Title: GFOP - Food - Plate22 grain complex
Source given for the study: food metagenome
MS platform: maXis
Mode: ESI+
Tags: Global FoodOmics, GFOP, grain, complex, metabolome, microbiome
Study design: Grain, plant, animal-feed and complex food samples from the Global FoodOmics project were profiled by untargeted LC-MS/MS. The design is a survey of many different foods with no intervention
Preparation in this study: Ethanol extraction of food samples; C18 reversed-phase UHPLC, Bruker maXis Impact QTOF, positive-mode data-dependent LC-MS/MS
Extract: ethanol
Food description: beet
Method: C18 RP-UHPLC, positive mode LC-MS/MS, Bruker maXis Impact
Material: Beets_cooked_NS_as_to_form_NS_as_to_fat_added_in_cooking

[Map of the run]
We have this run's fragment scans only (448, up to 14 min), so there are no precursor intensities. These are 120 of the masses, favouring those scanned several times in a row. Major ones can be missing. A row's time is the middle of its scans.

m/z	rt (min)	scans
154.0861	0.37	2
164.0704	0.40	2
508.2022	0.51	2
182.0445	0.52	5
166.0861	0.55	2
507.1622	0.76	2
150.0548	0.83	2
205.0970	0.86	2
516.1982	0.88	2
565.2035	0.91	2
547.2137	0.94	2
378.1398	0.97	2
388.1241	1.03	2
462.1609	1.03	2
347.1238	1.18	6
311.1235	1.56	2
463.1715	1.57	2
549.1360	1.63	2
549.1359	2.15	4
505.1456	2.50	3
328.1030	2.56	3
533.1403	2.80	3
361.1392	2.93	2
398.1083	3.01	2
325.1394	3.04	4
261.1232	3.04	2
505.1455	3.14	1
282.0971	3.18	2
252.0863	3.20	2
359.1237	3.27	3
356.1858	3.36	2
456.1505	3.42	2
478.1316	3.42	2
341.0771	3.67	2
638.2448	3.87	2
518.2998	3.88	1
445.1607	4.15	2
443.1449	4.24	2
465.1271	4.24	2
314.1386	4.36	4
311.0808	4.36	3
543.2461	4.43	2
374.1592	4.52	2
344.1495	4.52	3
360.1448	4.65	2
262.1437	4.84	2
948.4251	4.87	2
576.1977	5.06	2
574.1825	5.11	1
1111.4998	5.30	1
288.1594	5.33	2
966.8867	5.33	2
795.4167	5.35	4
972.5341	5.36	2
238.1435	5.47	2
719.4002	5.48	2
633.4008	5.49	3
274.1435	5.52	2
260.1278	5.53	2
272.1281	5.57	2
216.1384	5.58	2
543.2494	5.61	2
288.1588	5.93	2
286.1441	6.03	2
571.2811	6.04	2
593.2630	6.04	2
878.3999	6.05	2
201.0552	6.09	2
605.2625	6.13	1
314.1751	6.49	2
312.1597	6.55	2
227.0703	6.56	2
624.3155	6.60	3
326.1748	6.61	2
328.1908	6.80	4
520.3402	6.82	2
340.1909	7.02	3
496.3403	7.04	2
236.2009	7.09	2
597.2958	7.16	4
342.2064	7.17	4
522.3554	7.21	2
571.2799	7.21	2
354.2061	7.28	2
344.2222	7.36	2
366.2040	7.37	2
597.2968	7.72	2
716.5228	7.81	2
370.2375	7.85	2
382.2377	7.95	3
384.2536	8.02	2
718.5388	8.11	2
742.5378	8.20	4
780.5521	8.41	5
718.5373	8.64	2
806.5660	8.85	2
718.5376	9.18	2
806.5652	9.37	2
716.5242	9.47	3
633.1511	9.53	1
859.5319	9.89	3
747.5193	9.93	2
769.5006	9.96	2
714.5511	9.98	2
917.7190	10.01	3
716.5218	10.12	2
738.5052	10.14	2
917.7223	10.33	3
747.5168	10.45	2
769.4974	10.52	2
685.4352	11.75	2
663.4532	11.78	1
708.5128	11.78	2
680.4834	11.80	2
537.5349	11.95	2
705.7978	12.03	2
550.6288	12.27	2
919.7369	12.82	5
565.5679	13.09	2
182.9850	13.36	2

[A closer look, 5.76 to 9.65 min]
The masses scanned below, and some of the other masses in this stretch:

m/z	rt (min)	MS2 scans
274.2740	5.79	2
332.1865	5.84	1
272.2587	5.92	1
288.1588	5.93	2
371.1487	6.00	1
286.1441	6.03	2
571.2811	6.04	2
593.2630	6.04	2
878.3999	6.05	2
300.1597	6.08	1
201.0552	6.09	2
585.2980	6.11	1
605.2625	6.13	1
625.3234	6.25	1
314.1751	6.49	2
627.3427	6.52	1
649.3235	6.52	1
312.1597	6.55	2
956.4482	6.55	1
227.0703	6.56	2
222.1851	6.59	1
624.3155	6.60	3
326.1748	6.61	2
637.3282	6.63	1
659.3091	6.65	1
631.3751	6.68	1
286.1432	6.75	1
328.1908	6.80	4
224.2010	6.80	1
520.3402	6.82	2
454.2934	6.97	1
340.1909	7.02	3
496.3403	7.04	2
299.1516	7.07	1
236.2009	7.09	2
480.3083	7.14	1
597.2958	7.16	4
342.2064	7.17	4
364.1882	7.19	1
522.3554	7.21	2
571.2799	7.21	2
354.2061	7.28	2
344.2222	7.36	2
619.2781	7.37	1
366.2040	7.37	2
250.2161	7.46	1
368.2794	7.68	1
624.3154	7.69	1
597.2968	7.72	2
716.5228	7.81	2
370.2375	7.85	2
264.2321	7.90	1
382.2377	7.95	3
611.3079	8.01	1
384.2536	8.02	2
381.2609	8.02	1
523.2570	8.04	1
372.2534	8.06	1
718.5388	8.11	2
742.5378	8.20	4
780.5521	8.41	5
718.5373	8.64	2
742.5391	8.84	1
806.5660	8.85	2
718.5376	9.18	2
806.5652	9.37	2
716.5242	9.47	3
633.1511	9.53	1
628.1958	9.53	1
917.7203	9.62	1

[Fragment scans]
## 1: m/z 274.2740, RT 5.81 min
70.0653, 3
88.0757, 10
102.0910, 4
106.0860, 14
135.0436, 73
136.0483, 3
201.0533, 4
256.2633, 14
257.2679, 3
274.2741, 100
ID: The ion is C16H36NO2+.

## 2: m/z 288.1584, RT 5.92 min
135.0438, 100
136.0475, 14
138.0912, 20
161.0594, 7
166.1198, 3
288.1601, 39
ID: [M+H]+ of C17H21NO3, probably Piperanine, O=C(C=CCCc1ccc2c(c1)OCO2)N1CCCCC1. Class: Benzodioxoles.
Chance of each structure for C17H21NO3 [M+H]+:
- Piperanine, O=C(C=CCCc1ccc2c(c1)OCO2)N1CCCCC1, p=0.84
- something else, p=0.16
Fragment ions:
- 288.1601 C17H22NO3+ (precursor)
- 161.0594 C10H9O2+
- 138.0912 C8H12NO+ (piece *C=CC(=O)N1CCCCC1)
- 135.0438 C8H7O2+ methylenedioxybenzyl or methoxybenzoyl

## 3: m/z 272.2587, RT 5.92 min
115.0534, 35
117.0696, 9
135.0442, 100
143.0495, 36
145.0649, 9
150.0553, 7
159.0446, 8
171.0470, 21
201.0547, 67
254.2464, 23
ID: The ion is C16H34NO2+.

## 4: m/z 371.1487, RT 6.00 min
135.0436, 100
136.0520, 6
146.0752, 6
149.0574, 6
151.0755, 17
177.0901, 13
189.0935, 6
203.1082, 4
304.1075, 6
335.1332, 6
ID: [M+H]+ of C21H22O6; best candidate, uncertain: Kusunokinin, COc1ccc(CC2COC(=O)C2Cc2ccc3c(c2)OCO3)cc1OC. Class: Furanoid lignans.
Chance of each structure for C21H22O6 [M+H]+:
- Kusunokinin, COc1ccc(CC2COC(=O)C2Cc2ccc3c(c2)OCO3)cc1OC, p=0.67
- COc1ccc(CC2COC(=O)C2Cc2cccc3c2OCO3)cc1OC, p=0.04
- something else, p=0.29
Fragment ions:
- 177.0901 C11H13O2+
- 151.0755 C9H11O2+
- 135.0436 C8H7O2+

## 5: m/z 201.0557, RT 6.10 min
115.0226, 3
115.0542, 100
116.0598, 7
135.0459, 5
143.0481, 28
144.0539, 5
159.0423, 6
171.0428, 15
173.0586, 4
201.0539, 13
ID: Mass differences fit C3H2O3 to 115.0542. Fragments with one fitting formula: 115.0542 C9H7+.

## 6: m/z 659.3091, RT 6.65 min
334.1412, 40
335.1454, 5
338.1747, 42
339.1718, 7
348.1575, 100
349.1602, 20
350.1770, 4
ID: Tentative formulas, best first: C39H44N2NaO6+ 0.09.

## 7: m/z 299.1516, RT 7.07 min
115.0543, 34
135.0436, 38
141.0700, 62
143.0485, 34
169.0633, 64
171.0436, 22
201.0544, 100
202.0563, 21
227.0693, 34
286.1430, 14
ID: Fragments with one fitting formula: 141.0700 C11H9+, 115.0543 C9H7+.

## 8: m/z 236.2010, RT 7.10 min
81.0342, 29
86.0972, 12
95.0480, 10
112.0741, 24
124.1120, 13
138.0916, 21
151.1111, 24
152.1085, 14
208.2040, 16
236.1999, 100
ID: Tentatively the lipid FA 10:2 amide of piperidine (C15H25NO, [M+H]+). The call may need more than this one scan.
Fragment ions:
- 236.1999 C15H26NO+ (precursor)
- 151.1111 C10H15O+ (loss of C5H11N)
- 138.0916 C8H12NO+ (loss of C7H14)
- 124.1120 C8H14N+
- 95.0480 C6H7O+
- 86.0972 C5H12N+
- 81.0342 C5H5O+

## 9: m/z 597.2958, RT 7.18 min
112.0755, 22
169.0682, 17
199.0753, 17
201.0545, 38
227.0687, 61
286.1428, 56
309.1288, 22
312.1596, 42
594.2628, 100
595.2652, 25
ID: C36H41N2O6+; most likely C36H40N2O6 as [M+H]+. No structure assigned.

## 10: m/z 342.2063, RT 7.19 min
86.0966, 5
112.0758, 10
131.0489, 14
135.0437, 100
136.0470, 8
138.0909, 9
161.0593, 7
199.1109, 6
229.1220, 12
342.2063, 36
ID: [M+H]+, C21H27NO3, O=C(C=CCCCCC=Cc1ccc2c(c1)OCO2)N1CCCCC1, Pipernonaline [level 2]. (Organoheterocyclic compounds > Benzodioxoles).
Fragment ions:
- 342.2063 C21H28NO3+ (precursor)
- 229.1220 C15H17O2+ (piece *C=CCCCCC=Cc1ccc2c(c1)OCO2)
- 199.1109 C14H15O+
- 161.0593 C10H9O2+ (piece *CC=Cc1ccc2c(c1)OCO2)
- 138.0909 C8H12NO+ (piece *C=CC(=O)N1CCCCC1)
- 135.0437 C8H7O2+
- 131.0489 C9H7O+
- 112.0758 C6H10NO+ (piece *C(=O)N1CCCCC1)
- 86.0966 C5H12N+ (piece *N1CCCCC1)

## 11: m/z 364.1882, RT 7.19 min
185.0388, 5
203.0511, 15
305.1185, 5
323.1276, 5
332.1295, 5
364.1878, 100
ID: Appears at about the same time as scan 10, and the two masses fit one molecule, C21H27NO3, as [M+H]+ there and [M+Na]+ here. So this ion is probably C21H27NNaO3+.

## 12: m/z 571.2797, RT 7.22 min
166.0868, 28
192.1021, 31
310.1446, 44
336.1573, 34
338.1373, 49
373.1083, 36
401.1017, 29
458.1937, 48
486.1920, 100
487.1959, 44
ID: [M+H]+ of C34H38N2O6; a weak lead is O=C(C1C=CC(c2ccc3c(c2)OCO3)C(C=Cc2ccc3c(c2)OCO3)C1C(=O)N1CCCCC1)N1CCCCC1 or something close to it. Class: Benzodioxoles.
Chance of each structure for C34H38N2O6 [M+H]+:
- O=C(C1C=CC(c2ccc3c(c2)OCO3)C(C=Cc2ccc3c(c2)OCO3)C1C(=O)N1CCCCC1)N1CCCCC1, p=0.29
- O=C(C1C=CC(c2ccc3c(c2)OCO3)C(C(=O)N2CCCCC2)C1C=Cc1ccc2c(c1)OCO2)N1CCCCC1, p=0.13
- Pipercyclobutanamide A(rel), O=C(C=CC1C(C=Cc2ccc3c(c2)OCO3)C(C(=O)N2CCCCC2)C1c1ccc2c(c1)OCO2)N1CCCCC1, p=0.05
- O=C(C=CC1C(c2ccc3c(c2)OCO3)C=CC(C(=O)N2CCCCC2)C1c1ccc2c(c1)OCO2)N1CCCCC1, p=0.05
- O=C(C1C(C=Cc2ccc3c(c2)OCO3)C(C=Cc2ccc3c(c2)OCO3)C1C(=O)N1CCCCC1)N1CCCCC1, p=0.03
- something else, p=0.45
Fragment ions:
- 486.1920 C29H28NO6+ (loss of C5H11N)
- 458.1937 C28H28NO5+
- 401.1017 C24H17O6+
- 338.1373 C20H20NO4+
- 336.1573 C18H24O6+•
- 310.1446 C19H20NO3+
- 192.1021 C11H14NO2+
- 166.0868 C9H12NO2+

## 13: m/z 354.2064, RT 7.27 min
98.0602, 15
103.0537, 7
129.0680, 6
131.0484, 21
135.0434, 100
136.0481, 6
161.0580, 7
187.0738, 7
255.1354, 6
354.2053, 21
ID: Fragments with one fitting formula: 103.0537 C8H7+, 98.0602 C5H8NO+.

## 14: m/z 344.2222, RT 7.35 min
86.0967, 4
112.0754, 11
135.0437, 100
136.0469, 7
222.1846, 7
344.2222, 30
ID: Neutral formula C21H29NO3 ([M+H]+); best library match Piperolein B, SMILES O=C(CCCCCCC=Cc1ccc2c(c1)OCO2)N1CCCCC1. Regioisomers cannot be ruled out by MS2. Belongs to Organoheterocyclic compounds > Benzodioxoles.
Fragment ions:
- 344.2222 C21H30NO3+ (precursor)
- 222.1846 C14H24NO+ (piece *C=CCCCCCCC(=O)N1CCCCC1)
- 135.0437 C8H7O2+
- 112.0754 C6H10NO+ (piece *C(=O)N1CCCCC1)
- 86.0967 C5H12N+ (piece *N1CCCCC1)

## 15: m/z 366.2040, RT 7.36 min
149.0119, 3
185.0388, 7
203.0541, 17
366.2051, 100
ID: Comes out with scan 14, and together they fit one molecule, C21H29NO3, as [M+H]+ there and [M+Na]+ here. [M+Na]+ of C21H29NO3, probably Piperolein B, O=C(CCCCCCC=Cc1ccc2c(c1)OCO2)N1CCCCC1. Class: Benzodioxoles. This ion alone may not settle the call.
Fragment ions:
- 366.2051 C21H29NNaO3+ (precursor)
- 203.0541 C9H10NNaO3+•

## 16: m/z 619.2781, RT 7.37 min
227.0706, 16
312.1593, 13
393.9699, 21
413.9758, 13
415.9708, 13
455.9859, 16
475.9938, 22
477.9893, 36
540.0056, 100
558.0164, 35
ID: The ion is C36H40N2NaO6+. This ion alone may not settle the call. Some main peaks are unassigned, so the spectrum may be mixed.

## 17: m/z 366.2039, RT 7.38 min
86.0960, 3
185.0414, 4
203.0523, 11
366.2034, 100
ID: Comes out with scan 14, and the two masses fit one molecule, C21H29NO3, as [M+H]+ there and [M+Na]+ here. So this ion is probably C21H29NNaO3+.

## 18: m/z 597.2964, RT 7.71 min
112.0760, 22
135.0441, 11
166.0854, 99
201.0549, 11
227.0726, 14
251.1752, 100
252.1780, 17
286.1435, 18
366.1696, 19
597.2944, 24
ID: C36H41N2O6+; most likely C36H40N2O6 as [M+H]+. No structure assigned. Class: Benzodioxoles.
Fragment ions:
- 597.2944 C36H41N2O6+ (precursor)
- 366.1696 C22H24NO4+
- 286.1435 C17H20NO3+
- 251.1752 C14H23N2O2+
- 227.0726 C17H9N+•
- 201.0549 C12H9O3+
- 166.0854 C9H12NO2+
- 135.0441 C8H7O2+
- 112.0760 C6H10NO+

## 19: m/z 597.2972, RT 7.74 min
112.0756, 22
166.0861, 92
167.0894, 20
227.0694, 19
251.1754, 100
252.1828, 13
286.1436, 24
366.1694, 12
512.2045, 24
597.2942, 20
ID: C36H41N2O6+; most likely C36H40N2O6 as [M+H]+. No structure assigned. Class: Benzodioxoles.
Fragment ions:
- 597.2942 C36H41N2O6+ (precursor)
- 512.2045 C31H30NO6+ (loss of C5H11N)
- 366.1694 C22H24NO4+
- 286.1436 C17H20NO3+
- 252.1828 C14H24N2O2+•
- 251.1754 C14H23N2O2+
- 227.0694 C14H11O3+
- 166.0861 C9H12NO2+
- 112.0756 C6H10NO+

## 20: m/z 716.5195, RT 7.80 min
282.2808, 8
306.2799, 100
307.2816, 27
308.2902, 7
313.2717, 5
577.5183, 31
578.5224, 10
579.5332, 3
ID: C39H75NO8P+; most likely C39H74NO8P as [M+H]+. No structure assigned. Class: Glycerophospholipids.
Fragment ions:
- 577.5183 C37H69O4+
- 306.2799 C20H36NO+

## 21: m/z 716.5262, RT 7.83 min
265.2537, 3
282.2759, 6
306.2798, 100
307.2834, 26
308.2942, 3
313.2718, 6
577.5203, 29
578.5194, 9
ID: C39H75NO8P+; most likely C39H74NO8P as [M+H]+. No structure assigned. Class: Glycerophospholipids.
Fragment ions:
- 577.5203 C37H69O4+
- 306.2798 C20H36NO+

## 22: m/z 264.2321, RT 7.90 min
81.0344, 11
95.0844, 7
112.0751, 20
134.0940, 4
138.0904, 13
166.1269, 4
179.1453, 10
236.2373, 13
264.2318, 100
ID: Tentative formulas, best first: C17H30NO+ 0.65. If right, neutral C17H29NO, [M+H]+. Assuming C17H30NO+: assigned product ions: 236.2373 C16H30N+, 138.0904 C8H12NO+, 112.0751 C6H10NO+. Mass differences fit CO to 236.2373.

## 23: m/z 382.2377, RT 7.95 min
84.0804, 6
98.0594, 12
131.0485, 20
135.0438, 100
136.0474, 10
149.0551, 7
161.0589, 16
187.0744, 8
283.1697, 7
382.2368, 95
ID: [M+H]+ of C24H31NO3; a weak lead is O=C(C=CC=CCCCCCCC=Cc1ccc2c(c1)OCO2)N1CCCC1 or something close to it. Class: Benzodioxoles.
Fragment ions:
- 382.2368 C24H32NO3+ (precursor)
- 283.1697 C19H23O2+ (loss of C5H9NO)
- 187.0744 C12H11O2+
- 161.0589 C10H9O2+
- 135.0438 C8H7O2+
- 131.0485 C9H7O+
- 98.0594 C5H8NO+
- 84.0804 C5H10N+

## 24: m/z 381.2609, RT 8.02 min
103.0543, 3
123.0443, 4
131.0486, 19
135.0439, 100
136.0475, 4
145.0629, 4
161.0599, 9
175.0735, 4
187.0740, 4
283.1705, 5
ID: Tentative formulas, best first: C20H38NaO5+ 0.10.

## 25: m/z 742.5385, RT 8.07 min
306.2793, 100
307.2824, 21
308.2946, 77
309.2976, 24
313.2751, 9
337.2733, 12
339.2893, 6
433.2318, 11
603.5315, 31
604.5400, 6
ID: Tentative composition C41H77NO8P+. Class: Glycerophospholipids.
Fragment ions:
- 603.5315 C39H71O4+
- 339.2893 C21H39O3+
- 337.2733 C21H37O3+
- 308.2946 C20H38NO+
- 306.2793 C20H36NO+

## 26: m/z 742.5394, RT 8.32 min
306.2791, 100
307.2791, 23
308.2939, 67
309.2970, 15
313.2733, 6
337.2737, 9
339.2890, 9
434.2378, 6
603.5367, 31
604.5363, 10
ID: Tentative composition C41H77NO8P+. Class: Glycerophospholipids.
Fragment ions:
- 339.2890 C21H39O3+
- 337.2737 C21H37O3+
- 313.2733 C19H37O3+
- 308.2939 C20H38NO+
- 306.2791 C20H36NO+

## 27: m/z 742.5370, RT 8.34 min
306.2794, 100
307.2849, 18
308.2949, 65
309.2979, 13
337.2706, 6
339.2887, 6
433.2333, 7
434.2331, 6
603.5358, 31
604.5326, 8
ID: Tentative composition C41H77NO8P+. Class: Glycerophospholipids.
Fragment ions:
- 603.5358 C39H71O4+
- 433.2333 C21H38O7P+
- 339.2887 C21H39O3+
- 308.2949 C20H38NO+
- 306.2794 C20H36NO+

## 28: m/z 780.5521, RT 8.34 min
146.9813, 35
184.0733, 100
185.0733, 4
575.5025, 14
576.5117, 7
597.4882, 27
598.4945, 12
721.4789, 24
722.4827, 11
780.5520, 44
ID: Tentative composition C42H80NNaO8P+. Class: Glycerophospholipids.
Fragment ions:
- 780.5520 C42H80NNaO8P+ (precursor)
- 721.4789 C39H71NaO8P+ (loss of C3H9N)
- 597.4882 C39H65O4+
- 146.9813 C2H5NaO4P+

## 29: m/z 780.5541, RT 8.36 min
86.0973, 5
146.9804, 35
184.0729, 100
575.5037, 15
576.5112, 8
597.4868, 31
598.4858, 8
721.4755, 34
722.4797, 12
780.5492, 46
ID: Tentative composition C42H80NNaO8P+. Class: Glycerophospholipids.
Fragment ions:
- 780.5492 C42H80NNaO8P+ (precursor)
- 721.4755 C39H71NaO8P+ (loss of C3H9N)
- 575.5037 C37H67O4+

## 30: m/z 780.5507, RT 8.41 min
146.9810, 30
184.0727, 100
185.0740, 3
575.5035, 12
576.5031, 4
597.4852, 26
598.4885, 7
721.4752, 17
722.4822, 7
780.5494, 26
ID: Tentative composition C42H80NNaO8P+. Class: Glycerophospholipids.
Fragment ions:
- 780.5494 C42H80NNaO8P+ (precursor)
- 721.4752 C39H71NaO8P+ (loss of C3H9N)
- 575.5035 C37H67O4+
- 146.9810 C2H5NaO4P+

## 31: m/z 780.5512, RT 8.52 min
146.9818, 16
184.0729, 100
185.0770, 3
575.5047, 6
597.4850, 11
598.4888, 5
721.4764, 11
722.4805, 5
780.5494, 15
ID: Tentative composition C42H80NNaO8P+. Class: Glycerophospholipids.
Fragment ions:
- 780.5494 C42H80NNaO8P+ (precursor)
- 721.4764 C39H71NaO8P+ (loss of C3H9N)
- 146.9818 C2H5NaO4P+

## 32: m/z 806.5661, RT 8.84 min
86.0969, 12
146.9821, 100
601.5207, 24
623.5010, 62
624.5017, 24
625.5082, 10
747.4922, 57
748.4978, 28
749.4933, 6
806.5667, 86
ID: Tentative composition C44H82NNaO8P+. Class: Glycerophospholipids.
Fragment ions:
- 806.5667 C44H82NNaO8P+ (precursor)
- 747.4922 C41H73NaO8P+ (loss of C3H9N)
- 146.9821 C2H5NaO4P+
- 86.0969 C5H12N+

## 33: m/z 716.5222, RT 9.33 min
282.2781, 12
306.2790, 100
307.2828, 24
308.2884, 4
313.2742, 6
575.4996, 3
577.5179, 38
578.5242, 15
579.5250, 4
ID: C39H75NO8P+; most likely C39H74NO8P as [M+H]+. No structure assigned. Class: Glycerophospholipids.
Fragment ions:
- 577.5179 C37H69O4+
- 313.2742 C19H37O3+
- 306.2790 C20H36NO+
- 282.2781 C18H36NO+

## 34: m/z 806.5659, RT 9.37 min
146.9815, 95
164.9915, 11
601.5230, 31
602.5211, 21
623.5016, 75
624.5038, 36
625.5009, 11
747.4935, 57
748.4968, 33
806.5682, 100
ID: Tentative composition C44H82NNaO8P+. Class: Glycerophospholipids.
Fragment ions:
- 806.5682 C44H82NNaO8P+ (precursor)
- 747.4935 C41H73NaO8P+ (loss of C3H9N)
- 601.5230 C42H67NO+•
- 164.9915 C2H7NaO5P+
- 146.9815 C2H5NaO4P+

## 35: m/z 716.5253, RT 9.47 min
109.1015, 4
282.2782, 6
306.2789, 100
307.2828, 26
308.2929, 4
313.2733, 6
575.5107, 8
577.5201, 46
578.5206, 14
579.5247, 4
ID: C39H75NO8P+; most likely C39H74NO8P as [M+H]+. No structure assigned. Class: Glycerophospholipids.
Fragment ions:
- 577.5201 C37H69O4+
- 313.2733 C19H37O3+
- 308.2929 C20H38NO+
- 306.2789 C20H36NO+
- 282.2782 C18H36NO+
- 109.1015 C8H13+

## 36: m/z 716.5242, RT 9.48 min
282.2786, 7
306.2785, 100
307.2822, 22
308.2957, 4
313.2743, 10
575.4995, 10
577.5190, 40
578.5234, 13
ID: C39H75NO8P+; most likely C39H74NO8P as [M+H]+. No structure assigned. Class: Glycerophospholipids.
Fragment ions:
- 577.5190 C37H69O4+
- 313.2743 C19H37O3+
- 308.2957 C20H38NO+
- 306.2785 C20H36NO+
- 282.2786 C18H36NO+

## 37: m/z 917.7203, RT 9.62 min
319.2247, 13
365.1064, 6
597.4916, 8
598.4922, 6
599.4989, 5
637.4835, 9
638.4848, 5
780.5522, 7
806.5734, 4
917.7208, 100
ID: Tentative composition C57H98NaO7+.
Fragment ions:
- 917.7208 C57H98NaO7+ (precursor)
- 638.4848 C39H67NaO5+•
- 637.4835 C41H65O5+
- 599.4989 C37H68NaO4+
- 319.2247 C18H32NaO3+

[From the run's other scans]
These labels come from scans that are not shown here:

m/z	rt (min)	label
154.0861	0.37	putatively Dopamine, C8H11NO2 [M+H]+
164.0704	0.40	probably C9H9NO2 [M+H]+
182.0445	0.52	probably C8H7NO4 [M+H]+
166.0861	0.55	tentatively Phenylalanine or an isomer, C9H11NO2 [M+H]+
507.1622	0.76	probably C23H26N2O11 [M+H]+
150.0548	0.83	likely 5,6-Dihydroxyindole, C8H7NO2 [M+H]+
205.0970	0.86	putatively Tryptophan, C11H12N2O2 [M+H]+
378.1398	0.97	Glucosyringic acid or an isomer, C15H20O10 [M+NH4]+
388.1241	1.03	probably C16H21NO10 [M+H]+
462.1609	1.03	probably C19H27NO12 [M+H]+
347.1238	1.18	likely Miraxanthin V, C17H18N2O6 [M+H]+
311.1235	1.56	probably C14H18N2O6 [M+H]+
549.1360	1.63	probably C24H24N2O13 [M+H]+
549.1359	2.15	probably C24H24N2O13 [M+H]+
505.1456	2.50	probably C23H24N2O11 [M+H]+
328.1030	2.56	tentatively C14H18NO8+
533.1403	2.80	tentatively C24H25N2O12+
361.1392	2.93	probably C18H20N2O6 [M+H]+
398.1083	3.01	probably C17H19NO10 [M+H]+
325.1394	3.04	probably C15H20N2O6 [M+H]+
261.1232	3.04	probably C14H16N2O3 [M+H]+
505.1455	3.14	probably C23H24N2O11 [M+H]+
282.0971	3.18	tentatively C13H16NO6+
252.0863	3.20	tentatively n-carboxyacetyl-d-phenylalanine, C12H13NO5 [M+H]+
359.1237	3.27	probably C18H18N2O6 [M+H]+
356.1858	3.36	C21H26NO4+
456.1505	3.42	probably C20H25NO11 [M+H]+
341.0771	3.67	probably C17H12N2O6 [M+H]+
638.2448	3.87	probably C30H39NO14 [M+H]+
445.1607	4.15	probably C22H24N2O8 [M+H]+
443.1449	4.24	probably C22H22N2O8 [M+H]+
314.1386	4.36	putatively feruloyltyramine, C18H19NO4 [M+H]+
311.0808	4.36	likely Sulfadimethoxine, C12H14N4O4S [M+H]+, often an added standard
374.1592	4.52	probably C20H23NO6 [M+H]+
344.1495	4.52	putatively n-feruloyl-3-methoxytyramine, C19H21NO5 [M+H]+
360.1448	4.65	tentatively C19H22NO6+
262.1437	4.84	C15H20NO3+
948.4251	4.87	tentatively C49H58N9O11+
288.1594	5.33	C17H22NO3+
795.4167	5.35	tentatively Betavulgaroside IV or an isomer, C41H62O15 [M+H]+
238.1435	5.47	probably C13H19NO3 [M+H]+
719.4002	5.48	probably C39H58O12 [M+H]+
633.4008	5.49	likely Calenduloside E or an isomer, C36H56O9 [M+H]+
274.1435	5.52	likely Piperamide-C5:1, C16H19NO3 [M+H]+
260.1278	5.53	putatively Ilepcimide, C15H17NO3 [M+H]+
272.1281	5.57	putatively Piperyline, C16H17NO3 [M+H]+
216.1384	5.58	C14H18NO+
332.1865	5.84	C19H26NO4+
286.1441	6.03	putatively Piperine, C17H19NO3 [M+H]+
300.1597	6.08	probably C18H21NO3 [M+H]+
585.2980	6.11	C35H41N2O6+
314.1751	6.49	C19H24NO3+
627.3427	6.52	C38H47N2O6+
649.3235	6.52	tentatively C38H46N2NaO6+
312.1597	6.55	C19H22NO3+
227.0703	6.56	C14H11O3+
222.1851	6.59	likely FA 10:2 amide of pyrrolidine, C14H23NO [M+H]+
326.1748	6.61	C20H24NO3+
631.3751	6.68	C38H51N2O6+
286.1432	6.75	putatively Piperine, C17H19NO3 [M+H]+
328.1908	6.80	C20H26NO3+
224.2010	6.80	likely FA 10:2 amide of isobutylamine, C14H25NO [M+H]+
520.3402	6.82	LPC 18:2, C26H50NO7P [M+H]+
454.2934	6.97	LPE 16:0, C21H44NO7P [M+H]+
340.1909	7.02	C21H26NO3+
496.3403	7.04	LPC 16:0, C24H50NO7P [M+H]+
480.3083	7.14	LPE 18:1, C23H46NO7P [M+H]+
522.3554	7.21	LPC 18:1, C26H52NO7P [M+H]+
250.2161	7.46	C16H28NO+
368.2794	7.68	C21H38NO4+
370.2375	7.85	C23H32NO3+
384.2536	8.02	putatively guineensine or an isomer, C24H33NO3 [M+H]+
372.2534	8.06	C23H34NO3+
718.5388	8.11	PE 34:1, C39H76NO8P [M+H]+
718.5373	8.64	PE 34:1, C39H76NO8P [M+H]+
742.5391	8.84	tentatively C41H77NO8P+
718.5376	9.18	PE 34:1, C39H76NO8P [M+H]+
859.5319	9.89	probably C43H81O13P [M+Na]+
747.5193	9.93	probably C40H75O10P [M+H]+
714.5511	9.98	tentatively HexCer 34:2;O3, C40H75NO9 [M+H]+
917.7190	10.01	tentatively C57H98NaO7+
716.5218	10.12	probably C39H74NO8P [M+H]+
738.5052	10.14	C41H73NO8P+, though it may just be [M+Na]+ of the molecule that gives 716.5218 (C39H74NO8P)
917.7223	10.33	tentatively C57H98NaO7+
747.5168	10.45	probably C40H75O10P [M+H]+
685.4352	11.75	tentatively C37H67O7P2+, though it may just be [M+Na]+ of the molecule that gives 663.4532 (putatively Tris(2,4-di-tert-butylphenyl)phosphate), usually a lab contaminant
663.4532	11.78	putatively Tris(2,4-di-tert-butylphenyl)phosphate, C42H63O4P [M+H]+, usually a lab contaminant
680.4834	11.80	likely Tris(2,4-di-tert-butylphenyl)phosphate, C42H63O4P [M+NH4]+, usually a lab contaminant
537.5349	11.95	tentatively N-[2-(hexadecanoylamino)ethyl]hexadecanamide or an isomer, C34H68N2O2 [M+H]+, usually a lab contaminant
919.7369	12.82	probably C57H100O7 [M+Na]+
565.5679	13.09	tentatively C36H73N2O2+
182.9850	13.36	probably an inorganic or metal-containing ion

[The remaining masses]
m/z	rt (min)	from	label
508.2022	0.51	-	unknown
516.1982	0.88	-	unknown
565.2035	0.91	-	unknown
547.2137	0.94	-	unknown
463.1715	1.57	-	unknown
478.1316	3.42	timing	probably [M+Na]+ of the molecule that gives 456.1505 (C20H25NO11)
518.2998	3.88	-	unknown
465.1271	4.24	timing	probably [M+Na]+ of the molecule that gives 443.1449 (C22H22N2O8)
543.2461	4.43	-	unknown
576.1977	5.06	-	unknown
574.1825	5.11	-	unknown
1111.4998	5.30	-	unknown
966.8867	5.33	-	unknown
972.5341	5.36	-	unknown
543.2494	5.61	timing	probably [2M+H]+ of the molecule that gives 272.1281 (putatively Piperyline)
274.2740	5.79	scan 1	probably C16H36NO2+
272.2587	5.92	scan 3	probably C16H34NO2+
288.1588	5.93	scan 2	likely Piperanine, C17H21NO3 [M+H]+
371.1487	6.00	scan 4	tentatively Kusunokinin, C21H22O6 [M+H]+
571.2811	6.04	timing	probably [2M+H]+ of the molecule that gives 286.1441 (putatively Piperine)
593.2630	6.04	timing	probably [2M+Na]+ of the molecule that gives 286.1441 (putatively Piperine)
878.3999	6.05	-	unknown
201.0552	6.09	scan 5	unknown
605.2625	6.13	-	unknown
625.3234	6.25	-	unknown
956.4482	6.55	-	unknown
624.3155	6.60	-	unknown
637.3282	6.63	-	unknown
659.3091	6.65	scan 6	unknown
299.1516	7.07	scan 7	unknown
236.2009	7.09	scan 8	tentatively FA 10:2 amide of piperidine, C15H25NO [M+H]+
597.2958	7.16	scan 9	probably C36H40N2O6 [M+H]+
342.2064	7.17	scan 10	putatively Pipernonaline, C21H27NO3 [M+H]+
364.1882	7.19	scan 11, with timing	probably [M+Na]+ of the molecule that gives 342.2064 (putatively Pipernonaline)
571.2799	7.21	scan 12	tentatively O=C(C1C=CC(c2ccc3c(c2)OCO3)C(C=Cc2ccc3c(c2)OCO3)C1C(=O)N1CCCCC1)N1CCCCC1 or an isomer, C34H38N2O6 [M+H]+
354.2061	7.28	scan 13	unknown
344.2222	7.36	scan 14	putatively Piperolein B, C21H29NO3 [M+H]+
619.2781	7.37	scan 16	probably C36H40N2NaO6+ (the spectrum may be mixed)
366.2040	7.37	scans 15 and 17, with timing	probably [M+Na]+ of the molecule that gives 344.2222 (putatively Piperolein B)
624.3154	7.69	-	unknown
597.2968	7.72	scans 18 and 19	probably C36H40N2O6 [M+H]+
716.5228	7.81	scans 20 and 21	probably C39H74NO8P [M+H]+
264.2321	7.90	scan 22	unknown
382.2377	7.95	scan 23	tentatively O=C(C=CC=CCCCCCCC=Cc1ccc2c(c1)OCO2)N1CCCC1 or an isomer, C24H31NO3 [M+H]+
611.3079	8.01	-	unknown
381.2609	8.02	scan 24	unknown
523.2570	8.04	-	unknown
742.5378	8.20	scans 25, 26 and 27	tentatively C41H77NO8P+
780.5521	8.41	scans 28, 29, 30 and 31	tentatively C42H80NNaO8P+
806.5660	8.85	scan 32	tentatively C44H82NNaO8P+
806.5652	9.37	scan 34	tentatively C44H82NNaO8P+
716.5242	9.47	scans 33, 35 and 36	probably C39H74NO8P [M+H]+
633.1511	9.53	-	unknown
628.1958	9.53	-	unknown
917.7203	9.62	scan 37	tentatively C57H98NaO7+
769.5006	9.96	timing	probably [M+Na]+ of the molecule that gives 747.5193 (C40H75O10P)
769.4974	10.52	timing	probably [M+Na]+ of the molecule that gives 747.5168 (C40H75O10P)
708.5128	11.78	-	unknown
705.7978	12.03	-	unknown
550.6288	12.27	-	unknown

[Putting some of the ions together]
- At 3.42 min, 2 masses probably come from one molecule, C20H25NO11: 456.1505 [M+H]+ and 478.1316 [M+Na]+.
- At 4.24 min, 2 masses probably come from one molecule, C22H22N2O8: 443.1449 [M+H]+ and 465.1271 [M+Na]+.
- At 5.57 min, 2 masses probably come from one molecule, putatively Piperyline (C16H17NO3): 272.1281 [M+H]+ and 543.2494 [2M+H]+.
- At 6.03 min, 3 masses probably come from one molecule, putatively Piperine (C17H19NO3): 286.1441 [M+H]+, 571.2811 [2M+H]+ and 593.2630 [2M+Na]+.
- At 7.17 min, 2 masses probably come from one molecule, putatively Pipernonaline (C21H27NO3): 342.2064 [M+H]+ and 364.1882 [M+Na]+.
- At 7.36 min, 2 masses probably come from one molecule, putatively Piperolein B (C21H29NO3): 344.2222 [M+H]+ and 366.2040 [M+Na]+.
- At 9.93 min, 2 masses probably come from one molecule, C40H75O10P: 747.5193 [M+H]+ and 769.5006 [M+Na]+.
- At 10.45 min, 2 masses probably come from one molecule, C40H75O10P: 747.5168 [M+H]+ and 769.4974 [M+Na]+.